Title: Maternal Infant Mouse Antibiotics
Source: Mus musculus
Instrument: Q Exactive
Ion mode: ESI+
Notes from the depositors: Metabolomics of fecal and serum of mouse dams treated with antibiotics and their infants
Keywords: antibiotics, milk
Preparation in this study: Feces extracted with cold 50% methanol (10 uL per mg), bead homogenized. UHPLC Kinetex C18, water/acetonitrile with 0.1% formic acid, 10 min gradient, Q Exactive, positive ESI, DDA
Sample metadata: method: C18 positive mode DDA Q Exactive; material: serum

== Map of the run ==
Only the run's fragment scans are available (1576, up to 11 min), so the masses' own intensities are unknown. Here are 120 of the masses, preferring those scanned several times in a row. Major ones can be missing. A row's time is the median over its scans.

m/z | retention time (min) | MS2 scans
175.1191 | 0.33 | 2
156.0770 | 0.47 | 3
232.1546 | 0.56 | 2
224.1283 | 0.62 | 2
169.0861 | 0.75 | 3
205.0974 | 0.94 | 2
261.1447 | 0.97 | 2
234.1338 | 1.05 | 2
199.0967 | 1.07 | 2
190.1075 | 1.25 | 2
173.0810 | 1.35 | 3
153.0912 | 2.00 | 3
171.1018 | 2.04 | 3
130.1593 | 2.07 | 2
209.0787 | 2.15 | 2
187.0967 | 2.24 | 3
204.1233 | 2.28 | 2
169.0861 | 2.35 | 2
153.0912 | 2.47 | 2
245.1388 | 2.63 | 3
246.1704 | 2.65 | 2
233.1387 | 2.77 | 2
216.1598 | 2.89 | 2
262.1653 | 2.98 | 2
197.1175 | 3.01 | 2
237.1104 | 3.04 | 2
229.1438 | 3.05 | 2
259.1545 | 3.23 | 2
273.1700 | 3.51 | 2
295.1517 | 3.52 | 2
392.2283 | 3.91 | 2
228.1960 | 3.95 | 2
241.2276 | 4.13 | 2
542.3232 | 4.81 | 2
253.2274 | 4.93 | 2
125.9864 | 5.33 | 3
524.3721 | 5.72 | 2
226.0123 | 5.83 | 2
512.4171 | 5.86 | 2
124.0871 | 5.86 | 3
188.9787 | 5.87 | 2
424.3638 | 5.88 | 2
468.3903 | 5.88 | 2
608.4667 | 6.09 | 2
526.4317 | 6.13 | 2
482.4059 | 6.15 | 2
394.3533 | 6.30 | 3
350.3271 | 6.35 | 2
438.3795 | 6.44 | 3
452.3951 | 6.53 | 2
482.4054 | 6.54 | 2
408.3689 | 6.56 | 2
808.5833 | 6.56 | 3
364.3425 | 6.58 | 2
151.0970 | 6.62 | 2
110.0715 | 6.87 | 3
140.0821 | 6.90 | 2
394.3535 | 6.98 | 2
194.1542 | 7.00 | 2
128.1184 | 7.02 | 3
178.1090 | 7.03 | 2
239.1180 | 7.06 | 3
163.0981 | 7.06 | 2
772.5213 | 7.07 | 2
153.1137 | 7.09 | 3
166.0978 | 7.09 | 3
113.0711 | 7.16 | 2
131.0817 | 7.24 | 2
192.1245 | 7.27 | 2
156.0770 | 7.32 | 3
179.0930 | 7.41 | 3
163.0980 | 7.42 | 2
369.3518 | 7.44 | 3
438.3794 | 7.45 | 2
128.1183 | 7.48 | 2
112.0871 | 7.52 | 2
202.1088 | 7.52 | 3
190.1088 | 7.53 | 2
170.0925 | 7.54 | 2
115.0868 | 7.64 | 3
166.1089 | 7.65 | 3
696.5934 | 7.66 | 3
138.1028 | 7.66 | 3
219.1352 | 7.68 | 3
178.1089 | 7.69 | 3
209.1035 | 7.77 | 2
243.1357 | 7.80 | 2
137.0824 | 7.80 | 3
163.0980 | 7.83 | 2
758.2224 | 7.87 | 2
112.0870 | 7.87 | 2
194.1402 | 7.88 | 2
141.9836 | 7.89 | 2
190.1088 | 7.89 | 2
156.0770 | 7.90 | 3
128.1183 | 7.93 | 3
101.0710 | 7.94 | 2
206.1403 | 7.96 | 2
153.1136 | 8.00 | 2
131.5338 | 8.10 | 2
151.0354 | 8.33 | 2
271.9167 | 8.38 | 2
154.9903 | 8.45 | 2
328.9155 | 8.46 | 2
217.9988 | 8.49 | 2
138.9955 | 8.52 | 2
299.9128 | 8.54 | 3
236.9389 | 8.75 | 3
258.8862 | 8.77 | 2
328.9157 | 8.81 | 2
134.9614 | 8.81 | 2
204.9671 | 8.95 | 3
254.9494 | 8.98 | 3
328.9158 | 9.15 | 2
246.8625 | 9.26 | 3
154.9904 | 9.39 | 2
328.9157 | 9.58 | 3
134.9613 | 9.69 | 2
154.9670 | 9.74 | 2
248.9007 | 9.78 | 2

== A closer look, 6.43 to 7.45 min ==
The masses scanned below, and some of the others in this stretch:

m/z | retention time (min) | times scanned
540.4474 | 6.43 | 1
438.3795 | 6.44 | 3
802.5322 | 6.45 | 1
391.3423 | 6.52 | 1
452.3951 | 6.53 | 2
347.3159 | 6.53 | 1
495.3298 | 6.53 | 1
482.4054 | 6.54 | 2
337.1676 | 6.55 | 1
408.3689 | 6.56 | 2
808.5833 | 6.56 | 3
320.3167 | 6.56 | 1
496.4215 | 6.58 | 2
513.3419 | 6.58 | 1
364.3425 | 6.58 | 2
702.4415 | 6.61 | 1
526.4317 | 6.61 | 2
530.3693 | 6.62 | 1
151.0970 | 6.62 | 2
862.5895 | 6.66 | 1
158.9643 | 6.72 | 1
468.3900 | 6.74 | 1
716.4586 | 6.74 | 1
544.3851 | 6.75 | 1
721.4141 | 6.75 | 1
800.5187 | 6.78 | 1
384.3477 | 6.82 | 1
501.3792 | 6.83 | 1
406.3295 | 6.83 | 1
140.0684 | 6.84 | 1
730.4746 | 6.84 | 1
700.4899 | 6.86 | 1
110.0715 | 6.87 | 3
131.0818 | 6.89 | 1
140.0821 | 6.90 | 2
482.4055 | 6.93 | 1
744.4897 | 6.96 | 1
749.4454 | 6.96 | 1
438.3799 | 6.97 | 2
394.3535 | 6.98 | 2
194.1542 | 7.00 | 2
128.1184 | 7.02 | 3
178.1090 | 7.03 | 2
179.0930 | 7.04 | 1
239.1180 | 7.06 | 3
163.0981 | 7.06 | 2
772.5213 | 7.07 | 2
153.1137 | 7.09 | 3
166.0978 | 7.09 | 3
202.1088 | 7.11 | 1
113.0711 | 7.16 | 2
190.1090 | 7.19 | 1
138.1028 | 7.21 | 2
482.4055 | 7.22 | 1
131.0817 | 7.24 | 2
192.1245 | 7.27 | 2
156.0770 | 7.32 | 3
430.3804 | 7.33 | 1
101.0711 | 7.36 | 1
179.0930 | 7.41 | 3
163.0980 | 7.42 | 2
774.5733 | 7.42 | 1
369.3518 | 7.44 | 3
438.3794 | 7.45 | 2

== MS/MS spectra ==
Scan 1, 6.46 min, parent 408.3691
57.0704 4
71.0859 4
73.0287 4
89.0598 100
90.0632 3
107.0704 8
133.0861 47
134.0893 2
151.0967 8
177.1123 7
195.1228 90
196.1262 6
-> [M+NH4]+ of C22H46O5; a weak lead is 2-[2-[2-(2-tetradecoxyethoxy)ethoxy]ethoxy]ethanol, CCCCCCCCCCCCCCOCCOCCOCCOCCO or something close to it. (p = 0.64). Class: Organooxygen compounds.
Assigned peaks: 195.1228 C8H19O5+; 151.0967 C6H15O4+; 107.0704 C4H11O3+; 71.0859 C5H11+; 57.0704 C4H9+

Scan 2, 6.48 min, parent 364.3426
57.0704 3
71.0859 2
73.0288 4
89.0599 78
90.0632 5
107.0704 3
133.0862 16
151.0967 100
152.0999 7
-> [M+NH4]+ of C20H42O4; a weak lead is 2-[2-(2-tetradecoxyethoxy)ethoxy]ethanol, CCCCCCCCCCCCCCOCCOCCOCCO or something close to it. (p = 0.52).
Assigned peaks: 151.0967 C6H15O4+

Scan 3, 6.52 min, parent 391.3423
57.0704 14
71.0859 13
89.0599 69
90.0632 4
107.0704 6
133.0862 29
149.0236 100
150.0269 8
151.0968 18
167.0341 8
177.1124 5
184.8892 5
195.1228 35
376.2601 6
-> Comes out with scan 1, and together they fit one molecule, C22H46O5, as [M+NH4]+ there and [M+H]+ here. That would make the ion C22H47O5+.
Assigned peaks: 195.1228 C8H19O5+; 151.0968 C6H15O4+; 107.0704 C4H11O3+; 71.0859 C5H11+; 57.0704 C4H9+

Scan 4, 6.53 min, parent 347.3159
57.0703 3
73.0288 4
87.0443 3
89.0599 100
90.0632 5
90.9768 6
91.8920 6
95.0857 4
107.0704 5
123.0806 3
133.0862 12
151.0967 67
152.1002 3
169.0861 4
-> Elutes with scan 2, and the two masses fit one molecule, C20H42O4, as [M+NH4]+ there and [M+H]+ here. Likely 2-[2-(2-tetradecoxyethoxy)ethoxy]ethanol, CCCCCCCCCCCCCCOCCOCCOCCO or a close isomer (C20H42O4, [M+H]+). (p = 0.73). Class: Organooxygen compounds.
Assigned peaks: 151.0967 C6H15O4+; 107.0704 C4H11O3+; 73.0288 C3H5O2+

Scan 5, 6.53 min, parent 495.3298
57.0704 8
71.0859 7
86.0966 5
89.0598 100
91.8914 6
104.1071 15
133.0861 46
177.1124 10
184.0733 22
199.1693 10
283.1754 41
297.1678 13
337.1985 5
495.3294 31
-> Best ion formula, uncertain: C26H48NaO7+.
Assigned peaks: 495.3294 precursor; 337.1985 C17H30NaO5+; 297.1678 C14H26NaO5+; 283.1754 C12H27O7+; 199.1693 C12H23O2+; 71.0859 C5H11+; 57.0704 C4H9+

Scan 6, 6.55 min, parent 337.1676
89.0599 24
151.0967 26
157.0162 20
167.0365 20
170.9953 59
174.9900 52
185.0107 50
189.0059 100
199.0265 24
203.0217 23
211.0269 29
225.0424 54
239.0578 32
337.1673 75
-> Reads as metal adduct ion. (p = 0.88)

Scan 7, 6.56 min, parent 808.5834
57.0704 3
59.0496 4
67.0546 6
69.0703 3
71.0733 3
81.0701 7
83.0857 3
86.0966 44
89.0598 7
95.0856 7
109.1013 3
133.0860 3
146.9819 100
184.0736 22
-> Best ion formula, uncertain: C44H84NNaO8P+. (p = 0.52).
Assigned peaks: 146.9819 C2H5NaO4P+; 95.0856 C7H11+; 86.0966 C5H12N+; 81.0701 C6H9+; 67.0546 C5H7+; 59.0496 C3H7O+

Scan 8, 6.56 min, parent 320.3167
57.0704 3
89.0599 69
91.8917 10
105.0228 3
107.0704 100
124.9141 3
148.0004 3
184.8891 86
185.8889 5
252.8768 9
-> Best ion formula, uncertain: C18H42NO3+. Another ion of the same compound would help confirm this. (p = 0.51).
Assigned peaks: 107.0704 C4H11O3+

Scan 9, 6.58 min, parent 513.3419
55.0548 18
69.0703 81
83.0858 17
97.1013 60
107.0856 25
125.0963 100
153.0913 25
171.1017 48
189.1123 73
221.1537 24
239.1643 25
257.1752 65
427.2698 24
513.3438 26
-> Best ion formula, uncertain: C28H49O8+. (p = 0.74).
Assigned peaks: 513.3438 precursor; 427.2698 C23H39O7+; 257.1752 C14H25O4+; 239.1643 C14H23O3+; 221.1537 C14H21O2+; 189.1123 C9H17O4+; 171.1017 C9H15O3+; 153.0913 C9H13O2+; 125.0963 C8H13O+; 107.0856 C8H11+; 97.1013 C7H13+; 83.0858 C6H11+; 69.0703 C5H9+; 55.0548 C4H7+

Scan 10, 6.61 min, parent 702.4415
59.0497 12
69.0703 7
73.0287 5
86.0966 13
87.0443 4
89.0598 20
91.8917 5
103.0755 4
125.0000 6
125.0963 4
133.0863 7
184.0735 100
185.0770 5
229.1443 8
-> Low-mass fragments fit 133.0863 C6H13O3+, 89.0598 C4H9O2+, 86.0966 C5H12N+, 69.0703 C5H9+, 59.0497 C3H7O+.

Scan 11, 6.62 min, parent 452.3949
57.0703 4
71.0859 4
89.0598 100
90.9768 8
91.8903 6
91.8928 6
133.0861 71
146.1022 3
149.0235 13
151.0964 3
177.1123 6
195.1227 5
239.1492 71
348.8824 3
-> Likely CCCCCCCCCCCCCCOCCOCCOCCOCCOCCO or a close isomer (C24H50O6, [M+NH4]+). (p = 0.73). Class: Organooxygen compounds.
Assigned peaks: 239.1492 C10H23O6+; 195.1227 C8H19O5+; 71.0859 C5H11+; 57.0703 C4H9+

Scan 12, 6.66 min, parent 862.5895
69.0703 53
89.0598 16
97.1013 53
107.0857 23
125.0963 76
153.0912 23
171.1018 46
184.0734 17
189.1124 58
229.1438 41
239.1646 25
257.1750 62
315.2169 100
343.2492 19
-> Low-mass fragments fit 171.1018 C9H15O3+, 153.0912 C9H13O2+, 125.0963 C8H13O+, 107.0857 C8H11+, 97.1013 C7H13+, 89.0598 C4H9O2+, 69.0703 C5H9+.

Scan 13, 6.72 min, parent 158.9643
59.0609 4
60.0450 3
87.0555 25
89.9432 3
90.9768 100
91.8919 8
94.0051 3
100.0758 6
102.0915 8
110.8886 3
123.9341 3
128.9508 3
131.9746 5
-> Reads as salt cluster ion. (p = 0.80)

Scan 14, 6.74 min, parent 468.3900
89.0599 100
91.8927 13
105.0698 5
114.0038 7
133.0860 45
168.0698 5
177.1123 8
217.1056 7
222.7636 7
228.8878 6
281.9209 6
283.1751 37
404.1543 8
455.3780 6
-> C24H54NO7+; most likely C24H50O7 as [M+NH4]+. No structure assigned. (p = 0.84). Class: Organooxygen compounds. This scan alone may not settle the call.
Assigned peaks: 283.1751 C12H27O7+; 105.0698 C8H9+
Possible structures for C24H50O7 [M+NH4]+ (probability): Hexaethylene glycol monododecyl ether, CCCCCCCCCCCCOCCOCCOCCOCCOCCOCCO, p=12%; CCCCCCCCCCC(C)OCCOCCOCCOCCOCCOCCO (in silico), p=4%; CCCCCCCC(CCCC)OCCOCCOCCOCCOCCOCCO, p=4%; none of these, p=80%

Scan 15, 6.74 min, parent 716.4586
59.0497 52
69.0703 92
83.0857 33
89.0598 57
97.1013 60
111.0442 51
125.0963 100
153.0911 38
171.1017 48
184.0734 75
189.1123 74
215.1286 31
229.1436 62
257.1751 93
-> Ranked ion formulas (unconfirmed): C37H66NO12+ 0.72. Assuming C37H66NO12+: fragments: 257.1751 C14H25O4+, 229.1436 C12H21O4+, 215.1286 C11H19O4+, 189.1123 C9H17O4+, 171.1017 C9H15O3+, 153.0911 C9H13O2+, 125.0963 C8H13O+, 111.0442 C6H7O2+, 97.1013 C7H13+, 89.0598 C4H9O2+, 83.0857 C6H11+, 69.0703 C5H9+, 59.0497 C3H7O+.

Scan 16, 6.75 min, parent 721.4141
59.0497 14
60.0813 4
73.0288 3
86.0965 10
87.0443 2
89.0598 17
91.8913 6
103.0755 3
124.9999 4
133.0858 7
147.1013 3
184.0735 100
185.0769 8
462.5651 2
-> Low-mass fragments fit 133.0858 C6H13O3+, 89.0598 C4H9O2+, 86.0965 C5H12N+, 59.0497 C3H7O+.

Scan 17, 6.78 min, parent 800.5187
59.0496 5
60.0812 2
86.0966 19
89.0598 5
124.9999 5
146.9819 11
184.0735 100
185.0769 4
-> Best ion formula, uncertain: C44H76NNaO8P+. (p = 0.81). Class: Glycerophospholipids.
Assigned peaks: 146.9819 C2H5NaO4P+; 86.0966 C5H12N+; 59.0496 C3H7O+

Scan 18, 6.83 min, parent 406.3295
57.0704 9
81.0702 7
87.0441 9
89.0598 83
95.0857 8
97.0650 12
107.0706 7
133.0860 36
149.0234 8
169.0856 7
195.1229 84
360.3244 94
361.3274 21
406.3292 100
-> Best ion formula, uncertain: C23H45NNaO3+. (p = 0.59).
Assigned peaks: 406.3292 precursor; 360.3244 C22H43NNaO+; 169.0856 C9H13O3+; 107.0706 C4H11O3+; 97.0650 C6H9O+; 95.0857 C7H11+; 87.0441 C4H7O2+; 81.0702 C6H9+; 57.0704 C4H9+

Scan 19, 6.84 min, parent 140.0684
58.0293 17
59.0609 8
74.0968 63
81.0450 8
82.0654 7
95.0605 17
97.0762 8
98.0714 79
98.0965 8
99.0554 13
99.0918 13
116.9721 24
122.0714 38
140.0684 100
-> Low-mass fragments fit 99.0554 C4H7N2O+, 98.0714 C4H8N3+, 95.0605 C5H7N2+, 81.0450 C4H5N2+, 59.0609 C2H7N2+, 58.0293 C2H4NO+.

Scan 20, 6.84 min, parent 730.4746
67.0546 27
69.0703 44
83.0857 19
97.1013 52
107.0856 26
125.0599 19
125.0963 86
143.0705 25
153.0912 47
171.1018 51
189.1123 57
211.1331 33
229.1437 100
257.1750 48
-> Best ion formula, uncertain: C38H68NO12+. (p = 0.50).
Assigned peaks: 257.1750 C14H25O4+; 229.1437 C12H21O4+; 211.1331 C12H19O3+; 189.1123 C9H17O4+; 171.1018 C9H15O3+; 153.0912 C9H13O2+; 143.0705 C7H11O3+; 125.0963 C8H13O+; 125.0599 C7H9O2+; 107.0856 C8H11+; 97.1013 C7H13+; 83.0857 C6H11+; 69.0703 C5H9+; 67.0546 C5H7+

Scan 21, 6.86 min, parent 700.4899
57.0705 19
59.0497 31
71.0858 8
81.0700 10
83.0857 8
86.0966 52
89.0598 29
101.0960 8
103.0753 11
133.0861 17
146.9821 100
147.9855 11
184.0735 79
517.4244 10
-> C36H72NNaO8P+; most likely C36H72NO8P as [M+Na]+. No structure assigned. (p = 0.84). Class: Glycerophospholipids.
Assigned peaks: 146.9821 C2H5NaO4P+; 103.0753 C5H11O2+; 101.0960 C6H13O+; 86.0966 C5H12N+; 83.0857 C6H11+; 81.0700 C6H9+; 71.0858 C5H11+; 59.0497 C3H7O+; 57.0705 C4H9+

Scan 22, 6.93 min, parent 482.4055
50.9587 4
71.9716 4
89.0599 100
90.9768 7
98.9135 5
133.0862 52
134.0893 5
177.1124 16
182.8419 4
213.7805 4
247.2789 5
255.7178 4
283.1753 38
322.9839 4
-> C25H56NO7+; most likely C25H52O7 as [M+NH4]+. No structure assigned. (p = 0.84). Class: Organooxygen compounds. This scan alone may not settle the call.
Assigned peaks: 283.1753 C12H27O7+
Possible structures for C25H52O7 [M+NH4]+ (probability): CCCCCCCCCCCCCOCCOCCOCCOCCOCCOCCO, p=22%; CCCCCCCCCCCC(C)OCCOCCOCCOCCOCCOCCO (in silico), p=6%; none of these, p=72%

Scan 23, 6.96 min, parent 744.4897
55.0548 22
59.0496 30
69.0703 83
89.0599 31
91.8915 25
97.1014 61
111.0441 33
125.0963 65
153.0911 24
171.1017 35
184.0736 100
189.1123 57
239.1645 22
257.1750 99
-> Low-mass fragments fit 171.1017 C9H15O3+, 153.0911 C9H13O2+, 125.0963 C8H13O+, 111.0441 C6H7O2+, 97.1014 C7H13+, 89.0599 C4H9O2+, 69.0703 C5H9+, 59.0496 C3H7O+, 55.0548 C4H7+.

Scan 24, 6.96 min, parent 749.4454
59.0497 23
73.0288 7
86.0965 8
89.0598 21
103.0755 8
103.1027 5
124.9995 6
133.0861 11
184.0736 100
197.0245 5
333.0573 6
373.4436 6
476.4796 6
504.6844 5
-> Low-mass fragments fit 133.0861 C6H13O3+, 103.0755 C5H11O2+, 89.0598 C4H9O2+, 86.0965 C5H12N+, 73.0288 C3H5O2+, 59.0497 C3H7O+.

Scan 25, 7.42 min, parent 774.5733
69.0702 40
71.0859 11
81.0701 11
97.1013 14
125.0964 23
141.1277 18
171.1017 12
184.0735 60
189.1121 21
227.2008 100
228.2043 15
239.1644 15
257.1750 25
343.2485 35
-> Low-mass fragments fit 171.1017 C9H15O3+, 141.1277 C9H17O+, 125.0964 C8H13O+, 97.1013 C7H13+, 81.0701 C6H9+, 71.0859 C5H11+, 69.0702 C5H9+.

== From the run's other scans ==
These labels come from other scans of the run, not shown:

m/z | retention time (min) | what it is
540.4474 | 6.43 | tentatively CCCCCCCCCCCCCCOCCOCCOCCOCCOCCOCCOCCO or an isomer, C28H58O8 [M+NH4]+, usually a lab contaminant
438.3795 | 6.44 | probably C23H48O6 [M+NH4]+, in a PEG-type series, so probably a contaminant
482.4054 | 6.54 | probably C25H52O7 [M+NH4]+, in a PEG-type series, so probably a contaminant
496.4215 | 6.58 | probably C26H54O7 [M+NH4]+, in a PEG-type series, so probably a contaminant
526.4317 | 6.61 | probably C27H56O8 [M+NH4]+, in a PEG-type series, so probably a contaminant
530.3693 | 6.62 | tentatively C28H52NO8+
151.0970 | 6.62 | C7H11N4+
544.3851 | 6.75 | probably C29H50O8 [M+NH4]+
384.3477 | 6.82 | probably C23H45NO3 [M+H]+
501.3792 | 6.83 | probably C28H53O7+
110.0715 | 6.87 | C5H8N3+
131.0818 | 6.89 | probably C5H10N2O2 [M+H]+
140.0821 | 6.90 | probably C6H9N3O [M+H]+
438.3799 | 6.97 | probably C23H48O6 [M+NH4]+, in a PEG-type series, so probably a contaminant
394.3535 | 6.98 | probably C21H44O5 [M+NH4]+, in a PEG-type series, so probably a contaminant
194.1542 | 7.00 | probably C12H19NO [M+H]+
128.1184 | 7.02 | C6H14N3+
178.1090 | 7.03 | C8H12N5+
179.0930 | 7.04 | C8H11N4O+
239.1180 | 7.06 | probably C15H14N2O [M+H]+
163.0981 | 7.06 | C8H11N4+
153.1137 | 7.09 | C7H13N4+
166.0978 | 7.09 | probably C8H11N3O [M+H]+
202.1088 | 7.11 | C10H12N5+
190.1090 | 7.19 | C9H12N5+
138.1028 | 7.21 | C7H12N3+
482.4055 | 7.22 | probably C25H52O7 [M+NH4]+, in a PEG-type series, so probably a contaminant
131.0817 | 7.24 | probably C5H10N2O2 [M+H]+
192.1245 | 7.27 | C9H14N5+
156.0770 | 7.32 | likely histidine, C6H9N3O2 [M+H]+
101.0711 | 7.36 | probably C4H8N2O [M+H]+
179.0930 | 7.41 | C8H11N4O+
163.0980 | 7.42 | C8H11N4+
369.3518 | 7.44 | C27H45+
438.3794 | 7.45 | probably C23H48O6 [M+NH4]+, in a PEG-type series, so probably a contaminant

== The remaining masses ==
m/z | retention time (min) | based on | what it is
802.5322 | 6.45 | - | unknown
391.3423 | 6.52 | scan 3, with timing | probably [M+H]+ of the molecule that gives 408.3689 (C22H46O5), usually a lab contaminant
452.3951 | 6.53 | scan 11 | likely CCCCCCCCCCCCCCOCCOCCOCCOCCOCCO or an isomer, C24H50O6 [M+NH4]+, usually a lab contaminant
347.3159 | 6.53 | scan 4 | likely 2-[2-(2-tetradecoxyethoxy)ethoxy]ethanol or an isomer, C20H42O4 [M+H]+, usually a lab contaminant
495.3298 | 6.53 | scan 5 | tentatively C26H48NaO7+
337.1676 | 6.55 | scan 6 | probably a metal adduct ion
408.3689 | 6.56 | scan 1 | tentatively 2-[2-[2-(2-tetradecoxyethoxy)ethoxy]ethoxy]ethanol or an isomer, C22H46O5 [M+NH4]+, usually a lab contaminant
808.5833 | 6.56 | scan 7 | tentatively C44H84NNaO8P+
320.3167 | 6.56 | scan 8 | tentatively C18H42NO3+, in a PEG-type series, so probably a contaminant
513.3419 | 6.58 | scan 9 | tentatively C28H49O8+
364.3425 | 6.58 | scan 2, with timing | probably [M+NH4]+ of the molecule that gives 347.3159 (likely 2-[2-(2-tetradecoxyethoxy)ethoxy]ethanol or an isomer), usually a lab contaminant
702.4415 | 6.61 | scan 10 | unknown
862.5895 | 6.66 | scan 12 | unknown
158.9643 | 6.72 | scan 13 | probably a salt cluster ion
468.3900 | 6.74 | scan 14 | probably C24H50O7 [M+NH4]+
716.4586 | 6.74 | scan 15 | unknown
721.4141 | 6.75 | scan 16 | unknown
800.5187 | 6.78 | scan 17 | tentatively C44H76NNaO8P+
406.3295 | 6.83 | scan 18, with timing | probably [M+Na]+ of the molecule that gives 384.3477 (C23H45NO3)
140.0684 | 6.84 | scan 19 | unknown
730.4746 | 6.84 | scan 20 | tentatively C38H68NO12+
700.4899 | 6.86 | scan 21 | probably C36H72NO8P [M+Na]+
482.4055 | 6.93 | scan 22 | probably C25H52O7 [M+NH4]+, in a PEG-type series, so probably a contaminant
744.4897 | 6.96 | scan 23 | unknown
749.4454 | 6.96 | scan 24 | unknown
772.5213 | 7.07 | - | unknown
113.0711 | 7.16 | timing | probably [M+H-H2O]+ of the molecule that gives 131.0817 (C5H10N2O2)
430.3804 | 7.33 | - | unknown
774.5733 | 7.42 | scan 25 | unknown

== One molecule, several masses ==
- At 6.53 min, 2 masses probably come from one molecule, likely 2-[2-(2-tetradecoxyethoxy)ethoxy]ethanol or an isomer (C20H42O4), usually a lab contaminant: 347.3159 [M+H]+ and 364.3425 [M+NH4]+.
- At 6.56 min, 2 masses probably come from one molecule, tentatively 2-[2-[2-(2-tetradecoxyethoxy)ethoxy]ethoxy]ethanol or an isomer (C22H46O5), usually a lab contaminant: 408.3689 [M+NH4]+ and 391.3423 [M+H]+.
- At 6.82 min, 2 masses probably come from one molecule, C23H45NO3: 384.3477 [M+H]+ and 406.3295 [M+Na]+.
- At 7.24 min, 2 masses probably come from one molecule, C5H10N2O2: 131.0817 [M+H]+ and 113.0711 [M+H-H2O]+.